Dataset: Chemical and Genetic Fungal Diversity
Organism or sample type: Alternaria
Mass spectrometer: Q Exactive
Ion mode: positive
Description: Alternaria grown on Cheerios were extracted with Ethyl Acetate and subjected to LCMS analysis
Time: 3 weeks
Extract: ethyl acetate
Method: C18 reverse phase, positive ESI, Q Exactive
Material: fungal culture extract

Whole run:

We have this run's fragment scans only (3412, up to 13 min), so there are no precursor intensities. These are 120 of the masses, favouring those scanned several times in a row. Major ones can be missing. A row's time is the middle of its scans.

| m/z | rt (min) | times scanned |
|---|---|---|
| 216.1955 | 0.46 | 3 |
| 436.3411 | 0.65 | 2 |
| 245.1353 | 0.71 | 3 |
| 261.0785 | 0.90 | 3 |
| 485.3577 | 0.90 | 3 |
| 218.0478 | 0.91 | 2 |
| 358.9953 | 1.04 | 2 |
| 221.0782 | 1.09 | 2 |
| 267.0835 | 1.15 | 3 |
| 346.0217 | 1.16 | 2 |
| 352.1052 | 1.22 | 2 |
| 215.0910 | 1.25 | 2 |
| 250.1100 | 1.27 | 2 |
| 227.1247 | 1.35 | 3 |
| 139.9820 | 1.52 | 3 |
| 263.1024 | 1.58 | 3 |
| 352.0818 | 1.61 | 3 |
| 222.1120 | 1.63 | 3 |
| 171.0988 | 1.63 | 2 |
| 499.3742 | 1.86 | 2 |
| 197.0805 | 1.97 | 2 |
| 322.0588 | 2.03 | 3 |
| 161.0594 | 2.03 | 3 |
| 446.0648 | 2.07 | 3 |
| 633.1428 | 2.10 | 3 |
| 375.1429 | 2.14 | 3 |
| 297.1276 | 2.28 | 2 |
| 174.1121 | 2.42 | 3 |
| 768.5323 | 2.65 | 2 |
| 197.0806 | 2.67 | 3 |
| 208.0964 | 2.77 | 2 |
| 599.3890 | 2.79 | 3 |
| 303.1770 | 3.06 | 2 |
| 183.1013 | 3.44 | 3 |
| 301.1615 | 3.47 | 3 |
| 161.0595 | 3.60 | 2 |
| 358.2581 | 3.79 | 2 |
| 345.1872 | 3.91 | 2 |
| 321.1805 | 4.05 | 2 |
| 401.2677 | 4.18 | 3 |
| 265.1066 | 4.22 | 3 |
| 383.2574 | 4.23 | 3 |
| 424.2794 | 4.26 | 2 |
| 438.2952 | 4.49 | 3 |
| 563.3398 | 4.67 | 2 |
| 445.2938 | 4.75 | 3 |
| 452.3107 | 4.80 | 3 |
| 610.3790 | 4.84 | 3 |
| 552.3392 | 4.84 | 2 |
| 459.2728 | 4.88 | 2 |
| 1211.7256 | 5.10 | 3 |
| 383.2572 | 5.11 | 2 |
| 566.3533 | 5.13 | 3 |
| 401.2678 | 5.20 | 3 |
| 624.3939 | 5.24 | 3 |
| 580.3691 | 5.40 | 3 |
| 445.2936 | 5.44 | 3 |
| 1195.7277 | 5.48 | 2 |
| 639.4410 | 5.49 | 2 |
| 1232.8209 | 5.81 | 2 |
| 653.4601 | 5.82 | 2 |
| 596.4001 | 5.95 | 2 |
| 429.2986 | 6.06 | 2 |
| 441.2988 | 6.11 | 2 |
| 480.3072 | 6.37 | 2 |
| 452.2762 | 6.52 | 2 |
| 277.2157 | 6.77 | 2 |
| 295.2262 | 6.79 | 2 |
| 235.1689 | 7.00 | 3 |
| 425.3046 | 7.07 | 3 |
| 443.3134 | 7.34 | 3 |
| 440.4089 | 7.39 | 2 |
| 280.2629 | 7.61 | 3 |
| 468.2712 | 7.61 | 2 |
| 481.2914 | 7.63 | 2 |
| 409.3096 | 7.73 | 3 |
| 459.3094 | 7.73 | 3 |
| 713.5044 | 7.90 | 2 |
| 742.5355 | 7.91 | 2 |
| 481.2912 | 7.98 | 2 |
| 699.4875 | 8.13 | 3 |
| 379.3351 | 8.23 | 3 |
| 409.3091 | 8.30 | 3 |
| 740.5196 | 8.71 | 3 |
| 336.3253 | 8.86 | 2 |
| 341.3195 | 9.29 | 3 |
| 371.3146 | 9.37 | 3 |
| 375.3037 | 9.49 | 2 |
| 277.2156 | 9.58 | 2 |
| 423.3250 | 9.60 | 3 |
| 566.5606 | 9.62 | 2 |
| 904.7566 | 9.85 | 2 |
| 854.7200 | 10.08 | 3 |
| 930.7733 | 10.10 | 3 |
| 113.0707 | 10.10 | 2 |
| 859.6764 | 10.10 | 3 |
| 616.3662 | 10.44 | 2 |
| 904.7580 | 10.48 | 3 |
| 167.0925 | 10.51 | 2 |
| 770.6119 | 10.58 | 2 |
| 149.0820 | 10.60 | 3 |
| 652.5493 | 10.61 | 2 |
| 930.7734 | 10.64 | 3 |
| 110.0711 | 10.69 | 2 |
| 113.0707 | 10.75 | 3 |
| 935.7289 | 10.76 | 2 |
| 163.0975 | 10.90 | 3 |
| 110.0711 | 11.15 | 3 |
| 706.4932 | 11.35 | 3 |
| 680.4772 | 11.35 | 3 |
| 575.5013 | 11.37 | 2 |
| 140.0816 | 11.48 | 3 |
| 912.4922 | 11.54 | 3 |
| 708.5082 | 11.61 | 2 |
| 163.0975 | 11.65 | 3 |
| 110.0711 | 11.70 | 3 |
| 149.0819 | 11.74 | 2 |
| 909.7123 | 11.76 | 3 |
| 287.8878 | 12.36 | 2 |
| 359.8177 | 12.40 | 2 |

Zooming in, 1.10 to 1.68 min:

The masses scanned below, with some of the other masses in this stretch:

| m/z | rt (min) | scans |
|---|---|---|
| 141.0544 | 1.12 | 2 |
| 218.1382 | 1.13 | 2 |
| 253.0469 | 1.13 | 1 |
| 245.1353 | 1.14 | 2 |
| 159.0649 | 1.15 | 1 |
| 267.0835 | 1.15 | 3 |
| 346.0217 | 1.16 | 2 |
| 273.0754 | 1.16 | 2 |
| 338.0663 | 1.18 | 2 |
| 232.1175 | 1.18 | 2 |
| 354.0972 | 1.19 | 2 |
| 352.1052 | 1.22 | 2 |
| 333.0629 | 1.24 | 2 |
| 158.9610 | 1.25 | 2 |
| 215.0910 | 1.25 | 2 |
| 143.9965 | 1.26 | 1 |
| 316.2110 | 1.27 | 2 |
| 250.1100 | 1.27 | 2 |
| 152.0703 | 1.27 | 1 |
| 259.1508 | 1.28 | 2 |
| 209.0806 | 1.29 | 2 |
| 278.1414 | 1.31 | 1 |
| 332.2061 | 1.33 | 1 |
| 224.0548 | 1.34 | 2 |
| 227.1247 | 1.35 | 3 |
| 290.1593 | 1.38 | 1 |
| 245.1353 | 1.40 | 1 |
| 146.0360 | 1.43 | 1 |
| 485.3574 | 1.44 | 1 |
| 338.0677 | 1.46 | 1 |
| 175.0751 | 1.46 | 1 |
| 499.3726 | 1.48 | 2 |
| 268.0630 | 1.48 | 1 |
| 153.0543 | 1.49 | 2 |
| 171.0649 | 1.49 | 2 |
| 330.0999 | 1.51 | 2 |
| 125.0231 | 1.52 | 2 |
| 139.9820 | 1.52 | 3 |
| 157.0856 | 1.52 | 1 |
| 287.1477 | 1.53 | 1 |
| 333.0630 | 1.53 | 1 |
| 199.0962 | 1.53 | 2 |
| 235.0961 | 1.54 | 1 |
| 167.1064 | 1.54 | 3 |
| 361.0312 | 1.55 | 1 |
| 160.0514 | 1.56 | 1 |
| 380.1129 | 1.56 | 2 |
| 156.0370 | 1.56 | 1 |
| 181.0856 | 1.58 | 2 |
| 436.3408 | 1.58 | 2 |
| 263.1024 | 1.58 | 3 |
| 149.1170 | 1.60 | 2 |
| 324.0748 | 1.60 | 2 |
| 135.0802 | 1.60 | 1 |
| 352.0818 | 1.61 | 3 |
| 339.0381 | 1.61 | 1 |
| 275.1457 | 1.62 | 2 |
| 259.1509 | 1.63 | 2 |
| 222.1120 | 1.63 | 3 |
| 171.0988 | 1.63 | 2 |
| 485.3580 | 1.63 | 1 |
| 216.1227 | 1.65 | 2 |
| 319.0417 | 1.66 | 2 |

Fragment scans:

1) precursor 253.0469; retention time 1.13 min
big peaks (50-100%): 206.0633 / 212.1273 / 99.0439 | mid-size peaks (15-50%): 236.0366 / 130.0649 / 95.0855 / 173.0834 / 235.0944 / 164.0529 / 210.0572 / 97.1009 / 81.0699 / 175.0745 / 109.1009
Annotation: Low-mass fragments fit 99.0439 C5H7O2+, 97.1009 C7H13+, 95.0855 C7H11+, 81.0699 C6H9+.

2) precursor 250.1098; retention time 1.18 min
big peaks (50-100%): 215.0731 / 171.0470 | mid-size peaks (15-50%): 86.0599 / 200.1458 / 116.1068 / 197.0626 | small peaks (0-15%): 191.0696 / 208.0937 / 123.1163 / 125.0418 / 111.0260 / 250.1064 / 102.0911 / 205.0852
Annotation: The ion is C10H20NO4S+. Confidence 0.93.
Peak assignments: 111.0260: C6H7S+ | 123.1163: C9H15+ (loss of CH5NO4S) | 125.0418: C7H9S+ | 171.0470: C8H11O2S+ | 197.0626: C10H13O2S+ (loss of 2 H2O + NH3) | 215.0731: C10H15O3S+ (loss of H2O + NH3)

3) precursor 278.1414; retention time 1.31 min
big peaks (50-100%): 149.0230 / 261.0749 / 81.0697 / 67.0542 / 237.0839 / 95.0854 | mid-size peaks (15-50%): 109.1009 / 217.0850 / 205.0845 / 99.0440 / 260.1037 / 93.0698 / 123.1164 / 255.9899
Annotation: Best ion formula, uncertain: C12H24NO4S+.

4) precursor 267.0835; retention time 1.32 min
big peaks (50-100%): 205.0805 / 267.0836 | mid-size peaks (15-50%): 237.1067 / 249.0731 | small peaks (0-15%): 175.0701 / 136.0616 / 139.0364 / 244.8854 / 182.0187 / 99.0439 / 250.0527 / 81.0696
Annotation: Ion C11H16NaO6+, likely [M+Na]+ of C11H16O6; structure open. Much of the strong signal is not assigned to this ion.

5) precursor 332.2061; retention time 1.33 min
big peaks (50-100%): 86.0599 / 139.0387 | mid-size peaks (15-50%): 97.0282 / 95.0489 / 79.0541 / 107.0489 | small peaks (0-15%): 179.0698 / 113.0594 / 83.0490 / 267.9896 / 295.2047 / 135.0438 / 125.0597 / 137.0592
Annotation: The ion is C16H30NO6+. This scan alone may not settle the call. Confidence 0.94.
Peak assignments: 79.0541: C6H7+ | 83.0490: C5H7O+ | 95.0489: C6H7O+ | 97.0282: C5H5O2+ | 107.0489: C7H7O+ | 113.0594: C6H9O2+ | 125.0597: C7H9O2+ | 135.0438: C8H7O2+ | 137.0592: C8H9O2+ | 139.0387: C7H7O3+ | 179.0698: C10H11O3+

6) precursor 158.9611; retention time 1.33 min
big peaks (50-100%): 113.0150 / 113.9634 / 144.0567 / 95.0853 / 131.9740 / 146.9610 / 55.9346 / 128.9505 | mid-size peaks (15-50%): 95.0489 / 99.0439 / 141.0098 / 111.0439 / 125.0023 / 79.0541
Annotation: Probably not a sample metabolite as such: iron adduct ion, FeC3H5NO3+. Confidence 0.96.

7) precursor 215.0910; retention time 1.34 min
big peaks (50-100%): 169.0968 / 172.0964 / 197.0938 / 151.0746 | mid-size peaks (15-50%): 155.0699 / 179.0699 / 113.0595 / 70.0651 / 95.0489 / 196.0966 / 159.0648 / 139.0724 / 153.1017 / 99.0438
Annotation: Mass differences fit 2 H2O to 179.0699, C2H4O2 to 155.0699, CH2O2 + H2O to 151.0746. Low-mass fragments fit 169.0968 C8H13N2O2+, 159.0648 C7H11O4+, 155.0699 C8H11O3+, 113.0595 C6H9O2+, 99.0438 C5H7O2+, 95.0489 C6H7O+, 70.0651 C4H8N+.

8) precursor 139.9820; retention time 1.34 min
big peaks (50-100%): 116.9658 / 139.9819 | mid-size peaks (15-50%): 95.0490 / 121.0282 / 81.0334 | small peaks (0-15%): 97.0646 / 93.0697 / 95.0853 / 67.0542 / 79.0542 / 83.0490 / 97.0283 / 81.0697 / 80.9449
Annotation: No annotation.

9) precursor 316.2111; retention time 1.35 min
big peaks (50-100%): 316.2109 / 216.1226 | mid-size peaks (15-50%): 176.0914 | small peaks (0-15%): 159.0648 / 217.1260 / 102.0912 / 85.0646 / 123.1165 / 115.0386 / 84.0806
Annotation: [M+H]+ of C16H29NO5; best candidate, uncertain: COC(=O)CCC(=O)OCCN1C(C)(C)CC(O)CC1(C)C. Confidence 0.66.
Chance of each structure for C16H29NO5 [M+H]+: COC(=O)CCC(=O)OCCN1C(C)(C)CC(O)CC1(C)C 0.66 | C=C(CC(=O)OC)OOCCN1C(C)(C)CC(O)CC1(C)C 0.06 | COC(=O)CCC(=O)OCCN1C(C)(C)CCC(O)C1(C)C 0.03 | something else 0.25
Peak assignments: 84.0806: C5H10N+ | 85.0646: C5H9O+ | 102.0912: C5H12NO+ | 115.0386: C5H7O3+ | 123.1165: C9H15+ (loss of C7H15NO5) | 159.0648: C7H11O4+ (loss of C9H19NO) | 176.0914: C7H14NO4+ (loss of C9H16O) | 216.1226: C10H18NO4+ (loss of C6H12O) | 316.2109: precursor

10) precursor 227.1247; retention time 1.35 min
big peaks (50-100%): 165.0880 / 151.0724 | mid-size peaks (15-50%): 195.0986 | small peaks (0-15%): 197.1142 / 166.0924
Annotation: Formula candidates: C10H20NaO4+ 0.09. Mass differences fit CH4O to 195.0986.

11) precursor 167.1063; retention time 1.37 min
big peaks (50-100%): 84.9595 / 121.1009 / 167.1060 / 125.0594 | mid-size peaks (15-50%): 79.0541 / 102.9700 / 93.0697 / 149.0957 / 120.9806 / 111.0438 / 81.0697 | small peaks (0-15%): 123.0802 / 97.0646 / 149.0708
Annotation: Ion C10H15O2+, likely [M+H]+ of C10H14O2; structure open. Confidence 0.76.
Chance of each structure for C10H14O2 [M+H]+: Perillic acid, C=C(C)C1CC=C(C(=O)O)CC1 0.20 | myrtenic acid, CC1(C)C2CC=C(C(=O)O)C1C2 0.06 | something else 0.74
Peak assignments: 79.0541: C6H7+ (loss of C4H8O2) | 81.0697: C6H9+ (loss of C4H6O2) | 93.0697: C7H9+ (loss of C3H6O2) | 97.0646: C6H9O+ (loss of C4H6O) | 111.0438: C6H7O2+ (loss of C4H8) | 121.1009: C9H13+ (loss of CH2O2) | 123.0802: C8H11O+ (loss of C2H4O) | 125.0594: C7H9O2+ (loss of C3H6) | 149.0957: C10H13O+ (loss of H2O) | 167.1060: precursor

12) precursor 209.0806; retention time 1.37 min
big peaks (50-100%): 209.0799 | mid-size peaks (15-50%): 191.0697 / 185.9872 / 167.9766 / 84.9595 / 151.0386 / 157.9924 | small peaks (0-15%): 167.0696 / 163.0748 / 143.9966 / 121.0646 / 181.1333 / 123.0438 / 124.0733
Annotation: Mass differences fit H2O to 191.0697, C2H2O to 167.0696, CH2O2 to 163.0748. Low-mass fragments fit 123.0438 C7H7O2+, 121.0646 C8H9O+.

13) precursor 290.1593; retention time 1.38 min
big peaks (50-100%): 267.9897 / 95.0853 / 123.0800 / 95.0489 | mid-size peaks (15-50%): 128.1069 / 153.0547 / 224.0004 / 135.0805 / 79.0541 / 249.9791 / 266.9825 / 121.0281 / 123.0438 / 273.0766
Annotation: The ion is C13H24NO6+. This scan alone may not settle the call. Confidence 0.97.
Peak assignments: 79.0541: C6H7+ | 95.0489: C6H7O+ (loss of C7H17NO5) | 95.0853: C7H11+ (loss of C6H13NO6) | 121.0281: C7H5O2+ | 123.0438: C7H7O2+ | 123.0800: C8H11O+ (loss of C5H13NO5) | 135.0805: C9H11O+ | 153.0547: C8H9O3+

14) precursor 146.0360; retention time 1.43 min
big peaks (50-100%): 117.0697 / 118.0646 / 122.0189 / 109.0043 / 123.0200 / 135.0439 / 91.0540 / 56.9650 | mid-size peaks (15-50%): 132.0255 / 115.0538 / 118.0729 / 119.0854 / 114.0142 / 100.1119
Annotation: No annotation.

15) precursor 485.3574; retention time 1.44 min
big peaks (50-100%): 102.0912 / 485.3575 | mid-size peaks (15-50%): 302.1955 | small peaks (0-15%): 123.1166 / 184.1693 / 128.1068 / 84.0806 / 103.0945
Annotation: [M+H]+ of C26H48N2O6, probably CC1(C)CC(OC(=O)CCC(=O)OC2CC(C)(C)N(CCO)C(C)(C)C2)CC(C)(C)N1CCO. Confidence 0.72. Likely class: Piperidines.
Chance of each structure for C26H48N2O6 [M+H]+: CC1(C)CC(OC(=O)CCC(=O)OC2CC(C)(C)N(CCO)C(C)(C)C2)CC(C)(C)N1CCO 0.72 | CCON1C(C)(C)CC(OC(=O)CCC(=O)OC2CC(C)(C)N(OCC)C(C)(C)C2)CC1(C)C 0.04 | something else 0.24
Peak assignments: 102.0912: C5H12NO+ | 123.1166: C9H15+ | 128.1068: C7H14NO+ | 184.1693: C11H22NO+ (piece *C1CC(C)(C)N(CCO)C(C)(C)C1) | 302.1955: C15H28NO5+ (piece *OC(=O)CCC(=O)OC1CC(C)(C)N(CCO)C(C)(C)C1) | 485.3575: precursor

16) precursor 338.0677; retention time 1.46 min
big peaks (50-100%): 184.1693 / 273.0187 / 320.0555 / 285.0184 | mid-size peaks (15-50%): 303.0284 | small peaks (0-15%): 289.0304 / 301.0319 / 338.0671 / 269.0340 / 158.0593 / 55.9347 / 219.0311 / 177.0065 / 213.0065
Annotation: Likely metal adduct ion. Confidence 0.53.

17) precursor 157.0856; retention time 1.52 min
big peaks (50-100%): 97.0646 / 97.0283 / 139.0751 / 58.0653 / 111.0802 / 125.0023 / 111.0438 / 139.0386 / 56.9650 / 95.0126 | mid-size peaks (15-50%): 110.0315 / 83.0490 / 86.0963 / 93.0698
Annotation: Mass differences fit H2O to 139.0751, CH2O2 to 111.0802, C2H6O to 111.0438, C2H4O2 to 97.0646. Low-mass fragments fit 111.0802 C7H11O+, 111.0438 C6H7O2+, 97.0646 C6H9O+, 97.0283 C5H5O2+, 93.0698 C7H9+, 83.0490 C5H7O+.

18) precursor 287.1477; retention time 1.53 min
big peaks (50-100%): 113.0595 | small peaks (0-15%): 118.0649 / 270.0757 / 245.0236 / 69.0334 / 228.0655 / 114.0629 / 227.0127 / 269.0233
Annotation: [M+H]+ of C14H22O6; best candidate, uncertain: C=C(C)C(=O)OCCOCCOCCOC(=O)C(=C)C. Confidence 0.61.
Chance of each structure for C14H22O6 [M+H]+: C=C(C)C(=O)OCCOCCOCCOC(=O)C(=C)C 0.61 | something else 0.39
Peak assignments: 69.0334: C4H5O+ | 113.0595: C6H9O2+ (loss of C8H14O4)

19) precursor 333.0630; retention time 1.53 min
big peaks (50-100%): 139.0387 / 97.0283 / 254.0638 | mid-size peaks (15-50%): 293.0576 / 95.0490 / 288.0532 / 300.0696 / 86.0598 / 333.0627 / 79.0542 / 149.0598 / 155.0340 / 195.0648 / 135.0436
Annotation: Probably not a sample metabolite as such: calcium adduct ion, CaC15H17O6+. Confidence 0.53.

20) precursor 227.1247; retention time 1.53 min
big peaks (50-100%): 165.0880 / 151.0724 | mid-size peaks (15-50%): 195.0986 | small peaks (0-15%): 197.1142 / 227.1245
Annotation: Formula candidates: C10H20NaO4+ 0.11. Mass differences fit CH4O to 195.0986.

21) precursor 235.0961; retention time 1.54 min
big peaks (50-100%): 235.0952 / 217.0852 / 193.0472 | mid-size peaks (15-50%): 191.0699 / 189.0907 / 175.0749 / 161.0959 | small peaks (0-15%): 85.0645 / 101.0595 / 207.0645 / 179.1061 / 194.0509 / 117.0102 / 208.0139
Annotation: Ion C13H15O4+, likely [M+H]+ of C13H14O4; structure open. Confidence 0.77.
Peak assignments: 85.0645: C5H9O+ (loss of C8H6O3) | 101.0595: C5H9O2+ (loss of C8H6O2) | 161.0959: C11H13O+ (loss of C2H2O3) | 175.0749: C11H11O2+ (loss of C2H4O2) | 179.1061: C11H15O2+ (loss of C2O2) | 189.0907: C12H13O2+ (loss of CH2O2) | 191.0699: C11H11O3+ (loss of C2H4O) | 207.0645: C11H11O4+ (loss of C2H4) | 217.0852: C13H13O3+ (loss of H2O) | 235.0952: precursor

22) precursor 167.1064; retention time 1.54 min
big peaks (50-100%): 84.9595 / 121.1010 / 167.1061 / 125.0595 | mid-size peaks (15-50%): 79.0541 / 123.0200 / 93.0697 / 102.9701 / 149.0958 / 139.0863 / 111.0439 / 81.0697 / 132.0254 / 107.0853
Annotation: Ion C10H15O2+, likely [M+H]+ of C10H14O2; structure open. Confidence 0.74.
Chance of each structure for C10H14O2 [M+H]+: Perillic acid, C=C(C)C1CC=C(C(=O)O)CC1 0.20 | myrtenic acid, CC1(C)C2CC=C(C(=O)O)C1C2 0.06 | something else 0.74
Peak assignments: 79.0541: C6H7+ (loss of C4H8O2) | 81.0697: C6H9+ (loss of C4H6O2) | 93.0697: C7H9+ (loss of C3H6O2) | 107.0853: C8H11+ (loss of C2H4O2) | 111.0439: C6H7O2+ (loss of C4H8) | 121.1010: C9H13+ (loss of CH2O2) | 125.0595: C7H9O2+ (loss of C3H6) | 149.0958: C10H13O+ (loss of H2O) | 167.1061: precursor

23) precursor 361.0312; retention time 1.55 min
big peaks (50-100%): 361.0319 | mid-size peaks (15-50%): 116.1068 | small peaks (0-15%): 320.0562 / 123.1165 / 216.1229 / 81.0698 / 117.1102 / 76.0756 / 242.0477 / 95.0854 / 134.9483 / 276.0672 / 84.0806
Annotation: Best ion formula, uncertain: C15H14KO8+. Another ion of the same compound would help confirm this.

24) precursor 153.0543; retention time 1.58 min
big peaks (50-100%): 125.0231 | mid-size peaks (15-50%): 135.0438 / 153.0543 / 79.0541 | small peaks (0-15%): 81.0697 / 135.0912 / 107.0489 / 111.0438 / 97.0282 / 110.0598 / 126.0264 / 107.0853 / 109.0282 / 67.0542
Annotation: The ion is C8H9O3+. Confidence 1.00.
Peak assignments: 79.0541: C6H7+ (loss of C2H2O3) | 81.0697: C6H9+ (loss of C2O3) | 97.0282: C5H5O2+ (loss of C3H4O) | 107.0489: C7H7O+ (loss of CH2O2) | 111.0438: C6H7O2+ (loss of C2H2O) | 125.0231: C6H5O3+ (loss of C2H4) | 135.0438: C8H7O2+ (loss of H2O) | 153.0543: precursor

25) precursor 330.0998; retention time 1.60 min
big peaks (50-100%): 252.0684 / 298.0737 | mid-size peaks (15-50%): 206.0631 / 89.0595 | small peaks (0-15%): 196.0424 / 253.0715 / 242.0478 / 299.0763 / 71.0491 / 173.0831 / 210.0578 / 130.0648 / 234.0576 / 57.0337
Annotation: Ion C14H20NO6S+, likely [M+H]+ of C14H19NO6S; structure open. Confidence 0.97.
Peak assignments: 71.0491: C4H7O+ | 89.0595: C4H9O2+ | 196.0424: C9H10NO2S+ (loss of C5H10O4) | 206.0631: C11H12NOS+ (loss of C3H8O5) | 242.0478: C10H12NO4S+ (loss of C4H8O2) | 252.0684: C12H14NO3S+ (loss of C2H6O3) | 298.0737: C13H16NO5S+ (loss of CH4O)

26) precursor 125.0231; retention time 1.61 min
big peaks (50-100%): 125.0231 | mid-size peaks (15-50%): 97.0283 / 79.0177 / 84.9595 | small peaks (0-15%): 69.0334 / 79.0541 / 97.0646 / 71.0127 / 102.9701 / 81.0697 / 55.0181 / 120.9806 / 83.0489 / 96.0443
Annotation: Ion C6H5O3+, likely [M+H]+ of C6H4O3; structure open. Confidence 0.75.
Chance of each structure for C6H4O3 [M+H]+: 2,5-Furandicarboxaldehyde, O=Cc1ccc(C=O)o1 0.03 | 6-oxopyran-3-carbaldehyde, O=Cc1ccc(=O)oc1 0.03 | 2-(5-oxofuran-2-ylidene)acetaldehyde, O=CC=C1C=CC(=O)O1 0.03 | 7,8-dioxabicyclo[4.2.0]octa-1,3,5-trien-2-ol, Oc1cccc2ooc12 0.03 | something else 0.88
Peak assignments: 55.0181: C3H3O+ (loss of C3H2O2) | 69.0334: C4H5O+ (loss of C2O2) | 71.0127: C3H3O2+ (loss of C3H2O) | 79.0177: C5H3O+ (loss of CH2O2) | 97.0283: C5H5O2+ (loss of CO) | 125.0231: precursor

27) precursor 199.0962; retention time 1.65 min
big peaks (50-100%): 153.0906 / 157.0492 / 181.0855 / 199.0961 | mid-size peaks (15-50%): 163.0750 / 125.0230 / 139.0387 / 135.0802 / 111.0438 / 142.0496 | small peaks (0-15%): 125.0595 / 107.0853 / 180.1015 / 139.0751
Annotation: Ion C10H15O4+, likely [M+H]+ of C10H14O4; structure open. Confidence 0.98.
Peak assignments: 107.0853: C8H11+ (loss of C2H4O4) | 111.0438: C6H7O2+ (loss of C4H8O2) | 125.0230: C6H5O3+ (loss of C4H10O) | 125.0595: C7H9O2+ (loss of C3H6O2) | 135.0802: C9H11O+ (loss of CH2O2 + H2O) | 139.0387: C7H7O3+ (loss of C3H8O) | 139.0751: C8H11O2+ (loss of C2H4O2) | 153.0906: C9H13O2+ (loss of CH2O2) | 157.0492: C7H9O4+ (loss of C3H6) | 163.0750: C10H11O2+ (loss of 2 H2O) | 181.0855: C10H13O3+ (loss of H2O) | 199.0961: precursor

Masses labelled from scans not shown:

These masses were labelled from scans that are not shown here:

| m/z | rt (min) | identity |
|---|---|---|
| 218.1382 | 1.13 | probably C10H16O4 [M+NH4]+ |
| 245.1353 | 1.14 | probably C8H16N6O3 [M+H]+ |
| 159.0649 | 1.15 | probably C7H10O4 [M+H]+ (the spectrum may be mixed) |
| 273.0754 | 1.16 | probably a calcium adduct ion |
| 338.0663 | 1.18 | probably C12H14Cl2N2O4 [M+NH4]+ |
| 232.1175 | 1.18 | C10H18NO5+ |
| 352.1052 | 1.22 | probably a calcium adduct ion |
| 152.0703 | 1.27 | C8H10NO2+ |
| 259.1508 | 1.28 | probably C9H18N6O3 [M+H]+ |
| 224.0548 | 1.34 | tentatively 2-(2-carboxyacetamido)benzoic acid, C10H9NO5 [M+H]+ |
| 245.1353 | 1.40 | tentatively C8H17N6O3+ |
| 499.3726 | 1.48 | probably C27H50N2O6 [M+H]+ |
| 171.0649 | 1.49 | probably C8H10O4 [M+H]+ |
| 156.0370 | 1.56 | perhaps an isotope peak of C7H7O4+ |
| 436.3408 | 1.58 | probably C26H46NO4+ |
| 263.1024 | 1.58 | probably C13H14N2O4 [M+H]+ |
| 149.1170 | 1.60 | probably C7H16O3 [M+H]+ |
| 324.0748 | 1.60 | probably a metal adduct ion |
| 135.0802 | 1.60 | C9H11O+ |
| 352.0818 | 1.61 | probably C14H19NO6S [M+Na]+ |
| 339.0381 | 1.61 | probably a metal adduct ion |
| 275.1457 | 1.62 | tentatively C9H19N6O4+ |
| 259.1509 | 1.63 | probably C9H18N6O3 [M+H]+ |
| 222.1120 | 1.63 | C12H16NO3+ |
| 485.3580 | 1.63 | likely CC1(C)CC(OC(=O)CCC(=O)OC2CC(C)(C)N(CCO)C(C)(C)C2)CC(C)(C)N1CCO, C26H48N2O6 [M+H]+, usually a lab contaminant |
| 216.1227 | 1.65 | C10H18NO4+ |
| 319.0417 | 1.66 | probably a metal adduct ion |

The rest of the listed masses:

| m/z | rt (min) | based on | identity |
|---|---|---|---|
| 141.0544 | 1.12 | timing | probably [M+H-H2O]+ of the molecule that gives 159.0649 (C7H10O4) |
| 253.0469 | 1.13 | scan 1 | unassigned |
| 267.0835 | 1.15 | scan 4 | probably C11H16O6 [M+Na]+ (the spectrum may be mixed) |
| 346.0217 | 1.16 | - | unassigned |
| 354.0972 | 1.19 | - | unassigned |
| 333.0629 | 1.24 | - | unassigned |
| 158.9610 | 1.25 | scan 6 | probably an iron adduct ion |
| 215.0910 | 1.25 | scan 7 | unassigned |
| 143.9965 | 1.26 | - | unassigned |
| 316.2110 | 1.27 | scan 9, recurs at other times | tentatively COC(=O)CCC(=O)OCCN1C(C)(C)CC(O)CC1(C)C, C16H29NO5 [M+H]+, usually a lab contaminant (perhaps background, or a peak's tail) |
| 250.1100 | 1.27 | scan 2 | C10H20NO4S+ |
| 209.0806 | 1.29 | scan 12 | unassigned |
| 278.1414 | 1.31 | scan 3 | tentatively C12H24NO4S+ |
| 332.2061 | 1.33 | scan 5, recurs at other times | probably C16H30NO6+ (perhaps background, or a peak's tail) |
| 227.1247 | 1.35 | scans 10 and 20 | unassigned |
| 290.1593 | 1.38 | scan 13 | probably C13H24NO6+ |
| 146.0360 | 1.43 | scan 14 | unassigned |
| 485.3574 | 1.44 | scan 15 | likely CC1(C)CC(OC(=O)CCC(=O)OC2CC(C)(C)N(CCO)C(C)(C)C2)CC(C)(C)N1CCO, C26H48N2O6 [M+H]+, usually a lab contaminant |
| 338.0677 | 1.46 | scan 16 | probably a metal adduct ion |
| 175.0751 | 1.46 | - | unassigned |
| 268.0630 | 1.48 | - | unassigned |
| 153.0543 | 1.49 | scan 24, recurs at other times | C8H9O3+ (perhaps background, or a peak's tail) |
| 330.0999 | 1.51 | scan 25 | probably C14H19NO6S [M+H]+ |
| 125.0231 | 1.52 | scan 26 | probably C6H4O3 [M+H]+ |
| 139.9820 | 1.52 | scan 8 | unassigned |
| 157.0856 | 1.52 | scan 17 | unassigned |
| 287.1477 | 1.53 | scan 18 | tentatively C=C(C)C(=O)OCCOCCOCCOC(=O)C(=C)C, C14H22O6 [M+H]+, usually a lab contaminant |
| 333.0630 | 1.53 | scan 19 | probably a calcium adduct ion |
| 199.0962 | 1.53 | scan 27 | probably C10H14O4 [M+H]+ |
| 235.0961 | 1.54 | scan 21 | probably C13H14O4 [M+H]+ |
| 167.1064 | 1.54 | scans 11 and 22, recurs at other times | probably C10H14O2 [M+H]+ (perhaps background, or a peak's tail) |
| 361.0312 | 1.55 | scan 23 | tentatively C15H14KO8+ |
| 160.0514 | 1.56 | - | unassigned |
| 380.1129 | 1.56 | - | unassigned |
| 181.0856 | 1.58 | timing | probably [M+H-H2O]+ of the molecule that gives 199.0962 (C10H14O4) |
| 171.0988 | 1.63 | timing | probably [M+Na]+ of the molecule that gives 149.1170 (C7H16O3) |

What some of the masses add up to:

- At 1.15 min, 2 masses probably come from one molecule, C7H10O4: 159.0649 [M+H]+ and 141.0544 [M+H-H2O]+.
- At 1.53 min, 2 masses probably come from one molecule, C10H14O4: 199.0962 [M+H]+ and 181.0856 [M+H-H2O]+.
- At 1.60 min, 2 masses probably come from one molecule, C7H16O3: 149.1170 [M+H]+ and 171.0988 [M+Na]+.